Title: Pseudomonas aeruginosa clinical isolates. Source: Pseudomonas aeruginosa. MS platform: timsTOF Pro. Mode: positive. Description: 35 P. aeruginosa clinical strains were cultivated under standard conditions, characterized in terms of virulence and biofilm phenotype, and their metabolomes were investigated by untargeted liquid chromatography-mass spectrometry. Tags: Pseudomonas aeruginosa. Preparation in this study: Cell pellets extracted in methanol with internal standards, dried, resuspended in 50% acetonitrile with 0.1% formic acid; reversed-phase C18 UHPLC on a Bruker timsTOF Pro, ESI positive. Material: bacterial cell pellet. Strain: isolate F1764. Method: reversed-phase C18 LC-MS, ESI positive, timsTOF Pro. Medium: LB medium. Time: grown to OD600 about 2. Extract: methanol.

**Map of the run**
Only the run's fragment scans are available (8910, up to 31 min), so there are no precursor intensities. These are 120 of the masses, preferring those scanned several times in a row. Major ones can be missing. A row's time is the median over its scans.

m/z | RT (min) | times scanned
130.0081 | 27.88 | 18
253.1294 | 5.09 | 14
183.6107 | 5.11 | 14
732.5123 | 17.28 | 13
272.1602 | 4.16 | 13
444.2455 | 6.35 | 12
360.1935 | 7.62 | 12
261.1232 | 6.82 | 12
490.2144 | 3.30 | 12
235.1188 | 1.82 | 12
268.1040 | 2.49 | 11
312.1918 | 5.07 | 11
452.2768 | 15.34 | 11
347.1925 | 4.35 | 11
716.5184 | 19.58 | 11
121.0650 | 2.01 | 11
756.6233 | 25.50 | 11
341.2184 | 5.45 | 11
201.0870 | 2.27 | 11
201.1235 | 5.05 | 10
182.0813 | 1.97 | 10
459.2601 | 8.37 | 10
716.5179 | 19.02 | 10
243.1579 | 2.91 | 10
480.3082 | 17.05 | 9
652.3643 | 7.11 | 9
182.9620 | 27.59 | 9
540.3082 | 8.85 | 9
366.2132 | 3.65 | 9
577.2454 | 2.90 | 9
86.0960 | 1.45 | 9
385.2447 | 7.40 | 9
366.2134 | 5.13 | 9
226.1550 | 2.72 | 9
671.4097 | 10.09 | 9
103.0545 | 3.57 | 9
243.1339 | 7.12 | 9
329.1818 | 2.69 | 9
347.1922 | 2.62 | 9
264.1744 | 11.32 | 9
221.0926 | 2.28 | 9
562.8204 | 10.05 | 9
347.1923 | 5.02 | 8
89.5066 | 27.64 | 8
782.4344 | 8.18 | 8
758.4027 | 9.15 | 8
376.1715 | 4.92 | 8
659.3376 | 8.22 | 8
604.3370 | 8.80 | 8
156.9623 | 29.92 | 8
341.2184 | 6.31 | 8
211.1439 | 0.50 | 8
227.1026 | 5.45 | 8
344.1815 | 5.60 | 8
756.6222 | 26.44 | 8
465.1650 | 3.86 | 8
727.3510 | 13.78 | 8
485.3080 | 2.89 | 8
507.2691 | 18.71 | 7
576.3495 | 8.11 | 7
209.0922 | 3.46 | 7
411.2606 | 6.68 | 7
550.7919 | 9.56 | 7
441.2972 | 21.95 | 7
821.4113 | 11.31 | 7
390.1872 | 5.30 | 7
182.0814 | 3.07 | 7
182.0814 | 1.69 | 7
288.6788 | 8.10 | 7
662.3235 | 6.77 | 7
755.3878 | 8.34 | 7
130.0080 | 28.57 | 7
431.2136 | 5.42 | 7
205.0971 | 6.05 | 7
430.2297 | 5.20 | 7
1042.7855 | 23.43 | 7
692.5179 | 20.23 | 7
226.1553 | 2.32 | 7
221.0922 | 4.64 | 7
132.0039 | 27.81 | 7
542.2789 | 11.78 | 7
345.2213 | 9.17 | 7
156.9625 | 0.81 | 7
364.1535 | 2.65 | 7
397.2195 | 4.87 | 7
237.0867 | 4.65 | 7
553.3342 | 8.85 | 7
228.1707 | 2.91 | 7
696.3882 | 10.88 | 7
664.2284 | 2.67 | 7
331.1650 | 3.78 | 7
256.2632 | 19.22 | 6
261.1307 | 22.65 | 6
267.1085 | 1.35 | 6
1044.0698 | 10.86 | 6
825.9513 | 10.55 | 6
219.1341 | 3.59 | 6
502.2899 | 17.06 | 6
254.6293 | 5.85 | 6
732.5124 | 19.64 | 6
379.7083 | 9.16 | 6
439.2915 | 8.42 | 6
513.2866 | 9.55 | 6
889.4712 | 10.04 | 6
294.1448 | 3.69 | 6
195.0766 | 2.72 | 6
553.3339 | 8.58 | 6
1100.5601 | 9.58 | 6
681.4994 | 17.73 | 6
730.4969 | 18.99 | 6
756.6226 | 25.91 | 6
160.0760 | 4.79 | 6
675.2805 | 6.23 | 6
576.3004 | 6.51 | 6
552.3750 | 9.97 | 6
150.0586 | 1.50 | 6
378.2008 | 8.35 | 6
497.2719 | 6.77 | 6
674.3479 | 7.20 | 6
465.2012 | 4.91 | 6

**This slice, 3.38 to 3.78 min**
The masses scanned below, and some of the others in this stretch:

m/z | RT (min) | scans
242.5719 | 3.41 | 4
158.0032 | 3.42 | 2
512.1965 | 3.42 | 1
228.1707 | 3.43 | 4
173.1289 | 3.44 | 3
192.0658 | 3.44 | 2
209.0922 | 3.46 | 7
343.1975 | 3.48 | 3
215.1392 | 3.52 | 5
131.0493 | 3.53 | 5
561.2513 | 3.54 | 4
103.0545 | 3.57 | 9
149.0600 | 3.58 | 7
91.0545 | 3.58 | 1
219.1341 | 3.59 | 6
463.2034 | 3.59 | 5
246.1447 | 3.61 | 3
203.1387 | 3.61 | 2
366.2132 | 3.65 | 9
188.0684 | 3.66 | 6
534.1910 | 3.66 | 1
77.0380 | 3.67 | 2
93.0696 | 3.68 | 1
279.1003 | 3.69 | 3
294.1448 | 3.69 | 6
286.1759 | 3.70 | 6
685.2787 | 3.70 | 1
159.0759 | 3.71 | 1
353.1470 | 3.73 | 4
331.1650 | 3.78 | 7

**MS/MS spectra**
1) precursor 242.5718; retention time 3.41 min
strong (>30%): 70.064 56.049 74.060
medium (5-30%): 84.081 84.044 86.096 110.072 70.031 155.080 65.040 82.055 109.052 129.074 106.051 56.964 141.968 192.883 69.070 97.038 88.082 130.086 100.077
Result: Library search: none. No formula scored well.

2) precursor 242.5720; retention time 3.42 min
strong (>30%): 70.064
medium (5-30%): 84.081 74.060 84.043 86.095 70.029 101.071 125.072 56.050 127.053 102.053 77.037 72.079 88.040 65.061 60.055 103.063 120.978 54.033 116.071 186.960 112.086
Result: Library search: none. No formula scored well.

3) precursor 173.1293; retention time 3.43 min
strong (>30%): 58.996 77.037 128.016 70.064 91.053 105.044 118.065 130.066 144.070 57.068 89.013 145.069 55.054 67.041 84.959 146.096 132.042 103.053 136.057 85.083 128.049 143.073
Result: Ion formula probably C8H17N2O2+. This scan alone may not settle the call.

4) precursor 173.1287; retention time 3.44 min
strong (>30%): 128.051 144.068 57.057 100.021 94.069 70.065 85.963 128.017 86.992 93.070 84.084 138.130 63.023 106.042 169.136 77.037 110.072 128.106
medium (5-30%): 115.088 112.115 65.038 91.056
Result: Ion formula probably C8H17N2O2+.

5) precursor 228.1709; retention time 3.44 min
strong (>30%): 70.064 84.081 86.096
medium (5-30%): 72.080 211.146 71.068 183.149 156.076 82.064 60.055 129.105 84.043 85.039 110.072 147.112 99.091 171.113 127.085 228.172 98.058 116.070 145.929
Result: C11H22N3O2+; most likely C11H21N3O2 as [M+H]+. No structure assigned. This scan alone may not settle the call. (p = 0.76).
Fragment ions: 70.064: C4H8N+; 72.080: C4H10N+; 84.081: C5H10N+; 85.039: C3H5N2O+; 86.096: C5H12N+; 99.091: C5H11N2+; 110.072: C5H8N3+; 116.070: C5H10NO2+; 147.112: C6H15N2O2+ (loss of C5H7N); 171.113: C8H15N2O2+ (loss of C3H7N); 183.149: C10H19N2O+ (loss of CH3NO); 228.172: C11H22N3O2+ precursor
Ranked candidates for C11H21N3O2 [M+H]+: CC(C)CC1NC(=O)C(CCCN)NC1=O (in silico) (0.08); 3-(4-aminobutyl)-6-propan-2-ylpiperazine-2,5-dione, CC(C)C1NC(=O)C(CCCCN)NC1=O (in silico) (0.04); something else (0.88)

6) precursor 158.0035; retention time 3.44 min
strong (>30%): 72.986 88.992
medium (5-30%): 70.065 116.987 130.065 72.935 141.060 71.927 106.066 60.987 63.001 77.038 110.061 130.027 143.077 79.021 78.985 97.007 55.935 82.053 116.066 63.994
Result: Likely inorganic or metal-containing ion. This scan alone may not settle the call. (p = 0.76)

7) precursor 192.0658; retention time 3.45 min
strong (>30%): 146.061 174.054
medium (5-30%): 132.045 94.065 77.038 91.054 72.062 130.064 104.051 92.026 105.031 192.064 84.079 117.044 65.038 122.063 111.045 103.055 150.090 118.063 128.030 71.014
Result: C10H10NO3+; most likely C10H9NO3 as [M+H]+. No structure assigned. (p = 0.80).
Fragment ions: 65.038: C5H5+; 71.014: C3H3O2+; 77.038: C6H5+; 91.054: C7H7+; 94.065: C6H8N+ (loss of C4H2O3); 103.055: C8H7+ (loss of C2H3NO3); 111.045: C6H7O2+ (loss of C4H3NO); 130.064: C9H8N+ (loss of CH2O3); 146.061: C9H8NO+ (loss of CH2O2); 192.064: C10H10NO3+ precursor
Ranked candidates for C10H9NO3 [M+H]+: (2-oxo-2,3-dihydro-1H-indol-3-yl)acetic acid, O=C(O)CC1C(O)=Nc2ccccc21 (0.09); 2-oxo-1,2,3,4-tetrahydroquinoline-4-carboxylic acid, O=C(O)C1CC(O)=Nc2ccccc21 (0.03); something else (0.88)

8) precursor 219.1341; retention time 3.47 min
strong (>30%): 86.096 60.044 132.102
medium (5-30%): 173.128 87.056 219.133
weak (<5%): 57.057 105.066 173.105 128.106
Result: C9H19N2O4+; most likely C9H18N2O4 as [M+H]+. No structure assigned. (p = 0.96).
Fragment ions: 60.044: C2H6NO+; 86.096: C5H12N+; 87.056: C3H7N2O+; 105.066: C3H9N2O2+; 132.102: C6H14NO2+ (loss of C3H5NO2); 173.128: C8H17N2O2+ (loss of CH2O2); 219.133: C9H19N2O4+ precursor

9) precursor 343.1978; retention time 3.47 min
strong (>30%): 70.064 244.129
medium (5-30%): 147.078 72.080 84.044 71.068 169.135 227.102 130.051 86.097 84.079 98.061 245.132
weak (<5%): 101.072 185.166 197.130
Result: [M+H]+ of C15H26N4O5; a weak lead is Val-Pro-Gln, CC(C)C(N)C(=O)N1CCCC1C(=O)NC(CCC(N)=O)C(=O)O or something close to it. (p = 0.59). Likely class: Carboxylic acids and derivatives.
Fragment ions: 70.064: C4H8N+; 72.080: C4H10N+; 84.044: C4H6NO+; 86.097: C5H12N+; 98.061: C5H8NO+; 101.072: C4H9N2O+; 185.166: C10H21N2O+; 227.102: C10H15N2O4+; 244.129: C10H18N3O4+ (loss of C5H9NO)

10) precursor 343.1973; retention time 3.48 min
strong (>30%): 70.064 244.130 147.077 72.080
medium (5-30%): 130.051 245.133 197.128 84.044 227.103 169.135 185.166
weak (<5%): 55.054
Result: [M+H]+ of C15H26N4O5; a weak lead is Val-Pro-Gln, CC(C)C(N)C(=O)N1CCCC1C(=O)NC(CCC(N)=O)C(=O)O or something close to it. (p = 0.59).
Fragment ions: 55.054: C4H7+; 70.064: C4H8N+; 72.080: C4H10N+; 84.044: C4H6NO+; 130.051: C5H8NO3+; 147.077: C5H11N2O3+; 169.135: C9H17N2O+; 185.166: C10H21N2O+; 197.128: C10H17N2O2+; 227.103: C10H15N2O4+; 244.130: C10H18N3O4+ (loss of C5H9NO)

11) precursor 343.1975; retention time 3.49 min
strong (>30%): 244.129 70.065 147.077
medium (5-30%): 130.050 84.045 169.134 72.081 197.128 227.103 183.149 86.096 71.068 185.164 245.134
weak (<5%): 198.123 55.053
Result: [M+H]+ of C15H26N4O5; a weak lead is Val-Pro-Gln, CC(C)C(N)C(=O)N1CCCC1C(=O)NC(CCC(N)=O)C(=O)O or something close to it. (p = 0.58).
Fragment ions: 70.065: C4H8N+; 72.081: C4H10N+; 84.045: C4H6NO+; 86.096: C5H12N+; 130.050: C5H8NO3+; 147.077: C5H11N2O3+; 169.134: C9H17N2O+; 183.149: C10H19N2O+; 185.164: C10H21N2O+; 197.128: C10H17N2O2+; 198.123: C9H16N3O2+; 227.103: C10H15N2O4+; 244.129: C10H18N3O4+ (loss of C5H9NO)

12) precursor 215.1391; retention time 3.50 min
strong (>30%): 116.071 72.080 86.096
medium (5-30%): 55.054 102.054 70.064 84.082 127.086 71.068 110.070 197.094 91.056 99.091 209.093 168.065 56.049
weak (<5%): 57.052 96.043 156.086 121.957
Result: Likely Valylproline, CC(C)C(N)C(=O)N1CCCC1C(=O)O or a close isomer (C10H18N2O3, [M+H]+). (p = 0.70).
Fragment ions: 55.054: C4H7+; 56.049: C3H6N+; 72.080: C4H10N+; 86.096: C5H12N+; 99.091: C5H11N2+; 116.071: C5H10NO2+ (loss of C5H9NO); 127.086: C6H11N2O+ (loss of C4H8O2)

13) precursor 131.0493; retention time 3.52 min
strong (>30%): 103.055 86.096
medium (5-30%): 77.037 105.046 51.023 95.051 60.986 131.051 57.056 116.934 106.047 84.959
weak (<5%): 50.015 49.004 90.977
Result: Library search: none. No formula scored well. Precursor loses CO to 103.055. Small ions: 103.055 C8H7+, 51.023 C4H3+.

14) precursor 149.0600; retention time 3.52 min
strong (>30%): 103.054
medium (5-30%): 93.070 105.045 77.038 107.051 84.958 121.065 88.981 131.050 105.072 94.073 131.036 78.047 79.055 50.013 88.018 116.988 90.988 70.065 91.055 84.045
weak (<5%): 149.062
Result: C9H9O2+; most likely C9H8O2 as [M+H]+. No structure assigned. (p = 0.90).
Fragment ions: 77.038: C6H5+ (loss of C3H4O2); 79.055: C6H7+ (loss of C3H2O2); 91.055: C7H7+ (loss of C2H2O2); 93.070: C7H9+ (loss of C2O2); 103.054: C8H7+ (loss of CH2O2); 121.065: C8H9O+ (loss of CO); 131.050: C9H7O+ (loss of H2O)

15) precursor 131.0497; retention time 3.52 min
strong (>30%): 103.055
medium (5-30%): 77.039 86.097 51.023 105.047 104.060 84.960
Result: Appears at about the same time as scan 14, and the two masses fit one molecule, C9H8O2, as [M+H]+ there and [M+H-H2O]+ here. Without that clue: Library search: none. No formula scored well. Precursor loses CO to 103.055. Small ions: 103.055 C8H7+, 77.039 C6H5+, 51.023 C4H3+.

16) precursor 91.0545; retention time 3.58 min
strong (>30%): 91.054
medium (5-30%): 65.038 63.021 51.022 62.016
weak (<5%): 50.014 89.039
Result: The ion is C7H7+. (p = 0.99).
Fragment ions: 50.014: C4H2+•; 51.022: C4H3+ (loss of C3H4); 65.038: C5H5+ (loss of C2H2); 91.054: C7H7+ precursor

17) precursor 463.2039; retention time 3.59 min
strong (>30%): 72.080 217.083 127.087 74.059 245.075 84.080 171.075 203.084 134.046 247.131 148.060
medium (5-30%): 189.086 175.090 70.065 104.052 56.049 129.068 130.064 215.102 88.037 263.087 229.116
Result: C18H31N4O10+; most likely C18H30N4O10 as [M+H]+. No structure assigned. (p = 0.89). Likely class: Polypeptides.
Fragment ions: 56.049: C3H6N+; 70.065: C4H8N+; 72.080: C4H10N+; 74.059: C3H8NO+; 84.080: C5H10N+; 127.087: C6H11N2O+; 130.064: C9H8N+; 134.046: C4H8NO4+; 148.060: C5H10NO4+; 189.086: C7H13N2O4+; 215.102: C9H15N2O4+; 217.083: C8H13N2O5+; 247.131: C13H17N3O2+•; 263.087: C9H15N2O7+

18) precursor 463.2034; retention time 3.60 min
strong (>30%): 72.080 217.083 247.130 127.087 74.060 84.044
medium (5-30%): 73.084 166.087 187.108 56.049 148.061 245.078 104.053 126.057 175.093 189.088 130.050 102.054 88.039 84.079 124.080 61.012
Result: C18H31N4O10+; most likely C18H30N4O10 as [M+H]+. No structure assigned. (p = 0.89).
Fragment ions: 56.049: C3H6N+; 72.080: C4H10N+; 74.060: C3H8NO+; 84.044: C4H6NO+; 88.039: C3H6NO2+; 102.054: C4H8NO2+; 127.087: C6H11N2O+; 130.050: C5H8NO3+; 148.061: C5H10NO4+; 166.087: C9H12NO2+; 187.108: C8H15N2O3+; 189.088: C7H13N2O4+; 217.083: C8H13N2O5+; 245.078: C9H13N2O6+; 247.130: C10H19N2O5+

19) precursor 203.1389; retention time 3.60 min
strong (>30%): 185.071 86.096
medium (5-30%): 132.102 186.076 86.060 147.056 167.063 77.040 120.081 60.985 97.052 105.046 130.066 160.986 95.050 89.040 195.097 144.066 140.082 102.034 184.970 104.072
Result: The ion is C9H19N2O3+. This scan alone may not settle the call.

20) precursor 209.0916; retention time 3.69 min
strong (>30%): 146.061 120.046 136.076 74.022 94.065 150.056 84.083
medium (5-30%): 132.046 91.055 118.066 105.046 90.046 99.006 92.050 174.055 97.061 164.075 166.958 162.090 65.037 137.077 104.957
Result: The ion is C10H13N2O3+. This scan alone may not settle the call.

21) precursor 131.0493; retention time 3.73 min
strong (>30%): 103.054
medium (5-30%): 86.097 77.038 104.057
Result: This mass peaks at the same time as that of scan 14, and together they fit one molecule, C9H8O2, as [M+H]+ there and [M+H-H2O]+ here. From this scan alone: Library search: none. No formula scored well. Precursor loses CO to 103.054. Small ions: 103.054 C8H7+, 77.038 C6H5+.

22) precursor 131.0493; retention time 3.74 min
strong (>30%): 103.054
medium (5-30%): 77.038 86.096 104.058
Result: This mass peaks at the same time as that of scan 14, and the two masses fit one molecule, C9H8O2, as [M+H]+ there and [M+H-H2O]+ here. Going by this scan only: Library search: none. No formula scored well. Precursor loses CO to 103.054. Small ions: 103.054 C8H7+, 77.038 C6H5+.

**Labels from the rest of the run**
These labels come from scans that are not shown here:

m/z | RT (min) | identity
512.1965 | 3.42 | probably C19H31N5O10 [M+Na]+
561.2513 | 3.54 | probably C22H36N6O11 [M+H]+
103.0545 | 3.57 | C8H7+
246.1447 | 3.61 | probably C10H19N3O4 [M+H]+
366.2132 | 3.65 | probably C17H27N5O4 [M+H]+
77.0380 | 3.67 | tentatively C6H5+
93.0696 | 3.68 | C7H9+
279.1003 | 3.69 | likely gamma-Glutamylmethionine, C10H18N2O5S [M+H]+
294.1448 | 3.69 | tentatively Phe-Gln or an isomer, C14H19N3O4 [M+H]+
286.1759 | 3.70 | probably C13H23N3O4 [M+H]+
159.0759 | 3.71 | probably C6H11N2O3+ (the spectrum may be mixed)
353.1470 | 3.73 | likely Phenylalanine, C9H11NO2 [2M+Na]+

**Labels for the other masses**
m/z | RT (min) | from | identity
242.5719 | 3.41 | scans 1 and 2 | not assigned
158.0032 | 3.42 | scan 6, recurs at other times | probably an inorganic or metal-containing ion (perhaps background, or a peak's tail)
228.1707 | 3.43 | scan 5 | probably C11H21N3O2 [M+H]+
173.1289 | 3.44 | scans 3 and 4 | tentatively C8H17N2O2+
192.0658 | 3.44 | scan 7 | probably C10H9NO3 [M+H]+
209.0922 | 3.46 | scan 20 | probably C10H13N2O3+
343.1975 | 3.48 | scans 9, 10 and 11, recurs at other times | tentatively Val-Pro-Gln or an isomer, C15H26N4O5 [M+H]+ (perhaps background, or a peak's tail)
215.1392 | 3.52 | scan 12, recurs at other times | likely Valylproline or an isomer, C10H18N2O3 [M+H]+ (perhaps background, or a peak's tail)
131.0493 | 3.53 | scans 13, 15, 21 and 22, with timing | probably [M+H-H2O]+ of the molecule that gives 149.0600 (C9H8O2)
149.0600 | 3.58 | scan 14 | probably C9H8O2 [M+H]+
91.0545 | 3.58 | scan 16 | C7H7+
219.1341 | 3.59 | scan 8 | probably C9H18N2O4 [M+H]+
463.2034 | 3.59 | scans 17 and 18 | probably C18H30N4O10 [M+H]+
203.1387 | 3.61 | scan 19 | probably C9H19N2O3+
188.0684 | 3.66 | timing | probably [M+Na]+ of the molecule that gives 353.1470 (likely Phenylalanine)
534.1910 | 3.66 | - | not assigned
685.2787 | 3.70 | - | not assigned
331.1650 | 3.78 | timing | probably [2M+H]+ of the molecule that gives 353.1470 (likely Phenylalanine)

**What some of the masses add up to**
- At 3.58 min, 2 masses probably come from one molecule, C9H8O2: 149.0600 [M+H]+ and 131.0493 [M+H-H2O]+.
- At 3.73 min, 3 masses probably come from one molecule, likely Phenylalanine (C9H11NO2): 353.1470 [2M+Na]+, 188.0684 [M+Na]+ and 331.1650 [2M+H]+.